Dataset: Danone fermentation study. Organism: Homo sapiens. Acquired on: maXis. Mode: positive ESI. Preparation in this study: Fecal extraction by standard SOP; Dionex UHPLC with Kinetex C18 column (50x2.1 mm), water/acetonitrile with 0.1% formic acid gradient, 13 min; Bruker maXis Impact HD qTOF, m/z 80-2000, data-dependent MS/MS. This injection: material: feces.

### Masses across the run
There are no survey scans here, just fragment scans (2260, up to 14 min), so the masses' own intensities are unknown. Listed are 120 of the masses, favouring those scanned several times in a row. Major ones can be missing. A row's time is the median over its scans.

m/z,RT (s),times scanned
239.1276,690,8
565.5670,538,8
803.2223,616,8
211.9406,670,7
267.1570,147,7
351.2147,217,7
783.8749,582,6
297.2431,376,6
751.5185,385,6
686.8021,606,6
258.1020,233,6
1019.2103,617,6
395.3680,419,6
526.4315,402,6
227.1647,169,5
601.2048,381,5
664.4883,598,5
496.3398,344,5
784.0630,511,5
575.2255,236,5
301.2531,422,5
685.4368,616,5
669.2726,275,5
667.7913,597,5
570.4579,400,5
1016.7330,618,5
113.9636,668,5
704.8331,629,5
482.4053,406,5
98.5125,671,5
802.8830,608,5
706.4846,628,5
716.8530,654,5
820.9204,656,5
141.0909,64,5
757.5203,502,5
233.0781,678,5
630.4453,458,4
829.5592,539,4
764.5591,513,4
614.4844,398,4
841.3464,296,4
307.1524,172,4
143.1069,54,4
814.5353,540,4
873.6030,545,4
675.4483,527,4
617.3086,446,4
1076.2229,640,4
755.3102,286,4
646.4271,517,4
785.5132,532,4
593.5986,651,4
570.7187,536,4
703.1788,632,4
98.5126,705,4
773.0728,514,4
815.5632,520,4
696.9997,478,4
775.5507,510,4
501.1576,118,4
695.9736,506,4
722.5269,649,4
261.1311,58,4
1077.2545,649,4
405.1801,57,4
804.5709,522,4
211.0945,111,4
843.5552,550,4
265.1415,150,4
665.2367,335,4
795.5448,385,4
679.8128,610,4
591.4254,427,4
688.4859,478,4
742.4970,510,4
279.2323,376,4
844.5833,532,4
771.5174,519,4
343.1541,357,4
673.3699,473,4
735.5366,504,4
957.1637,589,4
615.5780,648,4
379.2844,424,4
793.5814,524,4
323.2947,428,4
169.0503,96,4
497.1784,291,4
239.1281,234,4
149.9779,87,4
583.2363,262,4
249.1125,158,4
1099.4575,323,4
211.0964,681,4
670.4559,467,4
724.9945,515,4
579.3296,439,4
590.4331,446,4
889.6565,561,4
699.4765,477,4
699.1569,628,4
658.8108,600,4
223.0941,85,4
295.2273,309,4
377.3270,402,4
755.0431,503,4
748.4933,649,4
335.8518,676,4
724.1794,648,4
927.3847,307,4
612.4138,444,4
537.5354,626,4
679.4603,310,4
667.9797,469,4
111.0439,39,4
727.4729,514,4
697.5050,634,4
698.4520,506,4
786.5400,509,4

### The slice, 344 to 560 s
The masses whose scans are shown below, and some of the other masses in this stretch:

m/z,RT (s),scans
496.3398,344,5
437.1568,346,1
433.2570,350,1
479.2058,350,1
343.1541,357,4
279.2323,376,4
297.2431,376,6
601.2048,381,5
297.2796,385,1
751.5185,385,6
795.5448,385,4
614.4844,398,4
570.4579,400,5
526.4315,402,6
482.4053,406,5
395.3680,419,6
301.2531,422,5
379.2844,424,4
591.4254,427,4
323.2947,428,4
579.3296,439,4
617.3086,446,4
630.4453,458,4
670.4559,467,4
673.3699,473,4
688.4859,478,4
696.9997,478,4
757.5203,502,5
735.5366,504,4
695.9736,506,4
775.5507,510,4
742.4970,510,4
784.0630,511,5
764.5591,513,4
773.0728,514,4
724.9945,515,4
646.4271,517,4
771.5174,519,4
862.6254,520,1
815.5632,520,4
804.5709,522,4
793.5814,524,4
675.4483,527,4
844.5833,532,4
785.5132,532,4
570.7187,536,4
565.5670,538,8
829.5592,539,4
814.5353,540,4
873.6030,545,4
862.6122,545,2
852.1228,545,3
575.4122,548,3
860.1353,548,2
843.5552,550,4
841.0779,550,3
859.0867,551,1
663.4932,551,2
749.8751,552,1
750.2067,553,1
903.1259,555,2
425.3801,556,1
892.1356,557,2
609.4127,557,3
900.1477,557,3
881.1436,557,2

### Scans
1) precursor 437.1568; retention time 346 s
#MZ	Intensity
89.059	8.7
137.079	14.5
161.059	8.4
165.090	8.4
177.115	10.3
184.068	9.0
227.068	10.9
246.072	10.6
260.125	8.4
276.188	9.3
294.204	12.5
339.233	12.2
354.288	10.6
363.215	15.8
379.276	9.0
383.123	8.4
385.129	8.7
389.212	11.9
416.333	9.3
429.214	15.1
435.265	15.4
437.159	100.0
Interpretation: Precursor loses 3 H2O to 383.123. Fragments: 385.129 C21H21O7+, 227.068 C12H12NaO3+, 165.090 C10H13O2+, 161.059 C10H9O2+, 89.059 C4H9O2+. Tentative composition C23H26NaO7+.

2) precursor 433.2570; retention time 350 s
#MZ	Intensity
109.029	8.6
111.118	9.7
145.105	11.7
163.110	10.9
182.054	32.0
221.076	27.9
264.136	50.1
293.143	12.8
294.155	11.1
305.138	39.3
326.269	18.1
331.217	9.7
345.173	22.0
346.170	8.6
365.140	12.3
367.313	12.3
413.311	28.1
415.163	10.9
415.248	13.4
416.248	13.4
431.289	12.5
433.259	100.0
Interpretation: Precursor loses H2O to 415.248. Fragments with one fitting formula: 109.029 C6H5O2+.

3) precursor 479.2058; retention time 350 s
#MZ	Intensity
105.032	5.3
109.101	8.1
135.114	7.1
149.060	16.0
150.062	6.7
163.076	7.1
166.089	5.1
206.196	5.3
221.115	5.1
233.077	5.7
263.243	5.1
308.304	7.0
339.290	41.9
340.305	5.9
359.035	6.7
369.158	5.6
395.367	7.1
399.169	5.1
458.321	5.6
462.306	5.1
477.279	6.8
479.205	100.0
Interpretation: Fragments with one fitting formula: 109.101 C8H13+.

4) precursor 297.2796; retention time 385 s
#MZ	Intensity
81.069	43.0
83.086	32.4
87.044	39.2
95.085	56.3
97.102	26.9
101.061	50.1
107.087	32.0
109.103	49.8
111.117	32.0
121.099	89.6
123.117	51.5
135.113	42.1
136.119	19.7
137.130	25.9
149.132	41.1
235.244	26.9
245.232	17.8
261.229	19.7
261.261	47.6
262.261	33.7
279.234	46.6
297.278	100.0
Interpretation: Fragment formulas: 123.117 C9H15+, 95.085 C7H11+. Composition C19H37O2+; not identified further.

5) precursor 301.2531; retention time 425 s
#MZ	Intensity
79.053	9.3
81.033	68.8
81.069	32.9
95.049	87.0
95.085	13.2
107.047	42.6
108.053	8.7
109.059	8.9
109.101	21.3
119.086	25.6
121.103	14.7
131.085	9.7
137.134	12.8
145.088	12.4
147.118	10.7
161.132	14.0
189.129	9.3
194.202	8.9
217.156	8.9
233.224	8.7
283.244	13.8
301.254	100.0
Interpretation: Fragments: 95.049 C6H7O+, 81.033 C5H5O+. Tentative composition C21H33O+. (p = 0.86).
Candidates for C21H32O [M+H]+, with the chance of each:
  Allylestrenol, C=CCC1(O)CCC2C3CCC4=CCCCC4C3CCC21C 0.25
  C=CC1=CCC2C3CCC4CC(O)CCC4(C)C3CCC12C 0.07
  something else 0.68

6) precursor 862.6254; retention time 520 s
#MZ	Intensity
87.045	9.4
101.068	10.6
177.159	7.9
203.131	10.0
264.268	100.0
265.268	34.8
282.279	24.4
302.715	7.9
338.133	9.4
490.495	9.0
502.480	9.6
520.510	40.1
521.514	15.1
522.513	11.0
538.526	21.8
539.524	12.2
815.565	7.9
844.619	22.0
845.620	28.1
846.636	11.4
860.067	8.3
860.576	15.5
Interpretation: Likely the lipid Hex2Cer 34:1;O2 (C46H87NO13, [M+H]+). (p = 0.82)

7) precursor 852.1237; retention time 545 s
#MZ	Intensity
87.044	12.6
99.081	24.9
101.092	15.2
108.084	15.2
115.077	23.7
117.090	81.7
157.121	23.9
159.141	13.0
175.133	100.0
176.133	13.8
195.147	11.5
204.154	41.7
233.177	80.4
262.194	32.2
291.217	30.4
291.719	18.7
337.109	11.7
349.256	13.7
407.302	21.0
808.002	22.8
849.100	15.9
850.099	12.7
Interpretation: Fragments with one fitting formula: 99.081 C6H11O+, 87.044 C4H7O2+.

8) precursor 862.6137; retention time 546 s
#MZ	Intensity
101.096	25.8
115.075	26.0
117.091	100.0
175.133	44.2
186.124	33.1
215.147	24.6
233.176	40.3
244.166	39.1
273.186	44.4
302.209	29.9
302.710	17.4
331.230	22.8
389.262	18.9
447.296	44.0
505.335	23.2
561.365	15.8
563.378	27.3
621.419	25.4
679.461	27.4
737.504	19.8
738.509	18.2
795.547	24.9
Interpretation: Fragments with one fitting formula: 117.091 C6H13O2+, 115.075 C6H11O2+, 101.096 C6H13O+.

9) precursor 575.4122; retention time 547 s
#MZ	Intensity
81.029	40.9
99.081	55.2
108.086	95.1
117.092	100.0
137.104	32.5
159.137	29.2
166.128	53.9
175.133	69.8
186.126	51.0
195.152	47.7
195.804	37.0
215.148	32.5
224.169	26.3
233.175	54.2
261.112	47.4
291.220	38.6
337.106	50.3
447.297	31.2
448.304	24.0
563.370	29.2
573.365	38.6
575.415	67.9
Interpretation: Fragments with one fitting formula: 99.081 C6H11O+.

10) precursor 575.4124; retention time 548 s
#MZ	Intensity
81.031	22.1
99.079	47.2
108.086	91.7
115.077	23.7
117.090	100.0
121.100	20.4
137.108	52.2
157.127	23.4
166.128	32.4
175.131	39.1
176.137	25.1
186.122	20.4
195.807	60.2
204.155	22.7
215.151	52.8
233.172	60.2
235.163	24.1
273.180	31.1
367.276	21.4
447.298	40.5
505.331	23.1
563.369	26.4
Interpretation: Unassigned.

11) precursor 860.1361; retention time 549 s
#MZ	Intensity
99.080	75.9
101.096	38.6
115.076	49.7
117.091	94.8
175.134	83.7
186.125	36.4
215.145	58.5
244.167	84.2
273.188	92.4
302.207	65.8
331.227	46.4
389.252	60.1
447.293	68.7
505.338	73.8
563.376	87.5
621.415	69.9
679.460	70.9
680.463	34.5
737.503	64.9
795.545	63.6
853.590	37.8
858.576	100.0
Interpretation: Fragments with one fitting formula: 115.076 C6H11O2+.

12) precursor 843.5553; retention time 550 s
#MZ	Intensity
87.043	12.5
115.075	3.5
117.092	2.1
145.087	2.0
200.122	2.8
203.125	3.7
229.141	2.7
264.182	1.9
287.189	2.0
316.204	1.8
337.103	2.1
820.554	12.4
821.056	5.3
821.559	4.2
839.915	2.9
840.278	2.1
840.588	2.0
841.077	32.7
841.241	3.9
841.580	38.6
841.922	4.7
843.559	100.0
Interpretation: Fragments with one fitting formula: 145.087 C7H13O3+, 87.043 C4H7O2+.

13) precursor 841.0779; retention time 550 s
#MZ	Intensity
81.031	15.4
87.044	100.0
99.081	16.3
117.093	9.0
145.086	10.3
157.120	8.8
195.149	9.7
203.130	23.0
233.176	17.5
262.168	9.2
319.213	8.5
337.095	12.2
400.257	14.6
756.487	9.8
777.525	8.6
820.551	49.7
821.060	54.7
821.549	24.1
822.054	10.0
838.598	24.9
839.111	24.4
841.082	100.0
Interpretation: Fragments with one fitting formula: 99.081 C6H11O+, 87.044 C4H7O2+.

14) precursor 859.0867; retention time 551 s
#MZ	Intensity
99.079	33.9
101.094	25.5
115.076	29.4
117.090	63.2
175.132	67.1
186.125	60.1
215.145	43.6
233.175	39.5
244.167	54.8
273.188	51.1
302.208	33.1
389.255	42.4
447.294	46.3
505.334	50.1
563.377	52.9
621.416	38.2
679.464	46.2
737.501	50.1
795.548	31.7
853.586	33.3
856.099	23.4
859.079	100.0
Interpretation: Fragments with one fitting formula: 115.076 C6H11O2+.

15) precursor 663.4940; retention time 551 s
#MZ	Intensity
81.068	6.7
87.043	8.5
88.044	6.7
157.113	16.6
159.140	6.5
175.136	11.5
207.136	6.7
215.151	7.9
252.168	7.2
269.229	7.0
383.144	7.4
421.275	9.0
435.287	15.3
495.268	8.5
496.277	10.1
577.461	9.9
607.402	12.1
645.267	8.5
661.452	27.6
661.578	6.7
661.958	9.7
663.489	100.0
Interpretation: Tentative composition C36H68N2NaO7+. A better scan would help confirm this.

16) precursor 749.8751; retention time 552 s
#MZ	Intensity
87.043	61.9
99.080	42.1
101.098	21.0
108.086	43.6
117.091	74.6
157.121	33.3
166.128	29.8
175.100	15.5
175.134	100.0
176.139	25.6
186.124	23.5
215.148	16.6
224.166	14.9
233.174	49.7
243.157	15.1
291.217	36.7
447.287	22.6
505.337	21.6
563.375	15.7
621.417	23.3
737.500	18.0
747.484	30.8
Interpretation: Fragments with one fitting formula: 99.080 C6H11O+, 87.043 C4H7O2+.

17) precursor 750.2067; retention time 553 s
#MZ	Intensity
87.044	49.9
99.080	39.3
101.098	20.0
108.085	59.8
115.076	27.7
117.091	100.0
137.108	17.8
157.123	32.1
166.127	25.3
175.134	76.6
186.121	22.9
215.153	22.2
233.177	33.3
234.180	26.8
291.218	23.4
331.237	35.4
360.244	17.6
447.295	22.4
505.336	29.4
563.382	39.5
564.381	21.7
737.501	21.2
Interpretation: Fragments with one fitting formula: 117.091 C6H13O2+, 115.076 C6H11O2+, 87.044 C4H7O2+.

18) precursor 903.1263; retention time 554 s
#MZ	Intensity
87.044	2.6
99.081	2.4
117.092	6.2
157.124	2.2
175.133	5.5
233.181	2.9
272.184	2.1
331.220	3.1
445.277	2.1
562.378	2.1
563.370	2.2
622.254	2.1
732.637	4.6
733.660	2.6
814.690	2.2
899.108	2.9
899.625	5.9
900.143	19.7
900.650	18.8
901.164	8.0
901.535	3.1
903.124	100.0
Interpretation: Fragments with one fitting formula: 99.081 C6H11O+, 87.044 C4H7O2+.

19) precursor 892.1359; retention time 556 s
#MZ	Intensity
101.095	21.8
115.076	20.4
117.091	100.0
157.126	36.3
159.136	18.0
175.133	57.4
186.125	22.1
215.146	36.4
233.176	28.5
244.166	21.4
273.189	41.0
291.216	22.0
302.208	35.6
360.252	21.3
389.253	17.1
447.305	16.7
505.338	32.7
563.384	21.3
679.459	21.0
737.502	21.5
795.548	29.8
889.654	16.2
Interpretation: Fragments with one fitting formula: 117.091 C6H13O2+, 115.076 C6H11O2+.

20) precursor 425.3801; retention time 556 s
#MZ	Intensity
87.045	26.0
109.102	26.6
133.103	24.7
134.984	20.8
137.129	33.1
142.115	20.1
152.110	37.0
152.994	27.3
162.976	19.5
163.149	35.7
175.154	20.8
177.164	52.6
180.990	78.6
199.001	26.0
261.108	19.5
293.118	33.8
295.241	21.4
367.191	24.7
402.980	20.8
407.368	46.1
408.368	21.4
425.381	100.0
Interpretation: Precursor loses H2O to 407.368. Fragments with one fitting formula: 109.102 C8H13+, 87.045 C4H7O2+.

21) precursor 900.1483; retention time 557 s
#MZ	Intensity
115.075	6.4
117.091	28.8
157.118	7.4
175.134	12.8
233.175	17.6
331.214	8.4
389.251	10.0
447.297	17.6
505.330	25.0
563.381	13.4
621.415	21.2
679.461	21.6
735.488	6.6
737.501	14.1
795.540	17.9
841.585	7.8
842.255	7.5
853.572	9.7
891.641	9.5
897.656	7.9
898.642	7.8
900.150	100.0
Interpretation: Fragments with one fitting formula: 117.091 C6H13O2+, 115.075 C6H11O2+.

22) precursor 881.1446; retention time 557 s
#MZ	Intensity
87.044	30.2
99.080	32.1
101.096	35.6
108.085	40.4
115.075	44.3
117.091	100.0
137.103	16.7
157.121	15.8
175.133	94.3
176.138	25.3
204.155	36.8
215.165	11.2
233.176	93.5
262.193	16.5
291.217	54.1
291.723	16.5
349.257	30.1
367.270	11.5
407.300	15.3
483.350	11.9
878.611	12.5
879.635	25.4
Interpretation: Fragments with one fitting formula: 117.091 C6H13O2+, 99.080 C6H11O+, 87.044 C4H7O2+.

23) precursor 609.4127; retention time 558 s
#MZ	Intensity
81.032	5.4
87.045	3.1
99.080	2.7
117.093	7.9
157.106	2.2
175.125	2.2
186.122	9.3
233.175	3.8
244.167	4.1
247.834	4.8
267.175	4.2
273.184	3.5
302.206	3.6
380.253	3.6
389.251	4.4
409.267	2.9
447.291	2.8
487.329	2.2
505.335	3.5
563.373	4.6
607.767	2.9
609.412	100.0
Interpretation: Precursor loses C2H6O to 563.373. Fragments with one fitting formula: 99.080 C6H11O+.

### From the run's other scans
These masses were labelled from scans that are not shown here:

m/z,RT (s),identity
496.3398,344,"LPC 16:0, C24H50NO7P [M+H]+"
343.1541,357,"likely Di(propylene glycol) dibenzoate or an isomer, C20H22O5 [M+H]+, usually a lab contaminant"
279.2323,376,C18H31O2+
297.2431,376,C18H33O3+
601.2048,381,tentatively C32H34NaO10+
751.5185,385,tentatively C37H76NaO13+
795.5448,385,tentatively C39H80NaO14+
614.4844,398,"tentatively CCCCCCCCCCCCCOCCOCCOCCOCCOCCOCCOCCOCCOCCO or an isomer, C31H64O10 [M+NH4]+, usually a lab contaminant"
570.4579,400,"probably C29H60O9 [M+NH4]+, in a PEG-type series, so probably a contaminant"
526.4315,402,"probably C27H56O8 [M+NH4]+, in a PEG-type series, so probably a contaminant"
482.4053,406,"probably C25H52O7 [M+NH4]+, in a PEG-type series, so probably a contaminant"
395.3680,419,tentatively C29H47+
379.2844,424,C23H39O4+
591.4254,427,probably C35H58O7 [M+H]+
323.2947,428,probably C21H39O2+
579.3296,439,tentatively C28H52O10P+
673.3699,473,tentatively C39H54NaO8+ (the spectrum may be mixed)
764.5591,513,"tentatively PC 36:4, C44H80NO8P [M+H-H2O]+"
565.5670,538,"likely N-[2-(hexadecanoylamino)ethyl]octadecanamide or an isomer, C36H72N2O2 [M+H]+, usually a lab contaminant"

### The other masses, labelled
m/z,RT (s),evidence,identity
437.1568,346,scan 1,tentatively C23H26NaO7+
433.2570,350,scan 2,not assigned
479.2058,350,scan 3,not assigned
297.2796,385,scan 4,probably C19H37O2+
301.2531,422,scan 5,tentatively C21H33O+
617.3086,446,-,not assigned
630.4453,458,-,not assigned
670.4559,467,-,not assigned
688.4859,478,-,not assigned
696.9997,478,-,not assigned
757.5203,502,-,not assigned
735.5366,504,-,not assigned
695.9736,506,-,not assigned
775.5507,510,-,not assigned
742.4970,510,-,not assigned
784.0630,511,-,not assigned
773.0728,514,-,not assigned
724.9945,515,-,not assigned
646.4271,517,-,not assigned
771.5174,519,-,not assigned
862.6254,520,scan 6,"likely Hex2Cer 34:1;O2, C46H87NO13 [M+H]+"
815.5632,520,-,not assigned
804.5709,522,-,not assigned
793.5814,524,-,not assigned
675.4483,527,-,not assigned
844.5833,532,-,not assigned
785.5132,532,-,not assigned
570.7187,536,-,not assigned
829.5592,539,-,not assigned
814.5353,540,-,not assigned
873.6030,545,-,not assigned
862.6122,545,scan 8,not assigned
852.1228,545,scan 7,not assigned
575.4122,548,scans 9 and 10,not assigned
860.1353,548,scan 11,not assigned
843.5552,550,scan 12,not assigned
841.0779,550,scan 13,not assigned
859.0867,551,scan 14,not assigned
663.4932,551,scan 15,tentatively C36H68N2NaO7+
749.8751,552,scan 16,not assigned
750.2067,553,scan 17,not assigned
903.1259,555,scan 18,not assigned
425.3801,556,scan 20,not assigned
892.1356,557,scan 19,not assigned
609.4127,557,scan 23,not assigned
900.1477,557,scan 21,not assigned
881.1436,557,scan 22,not assigned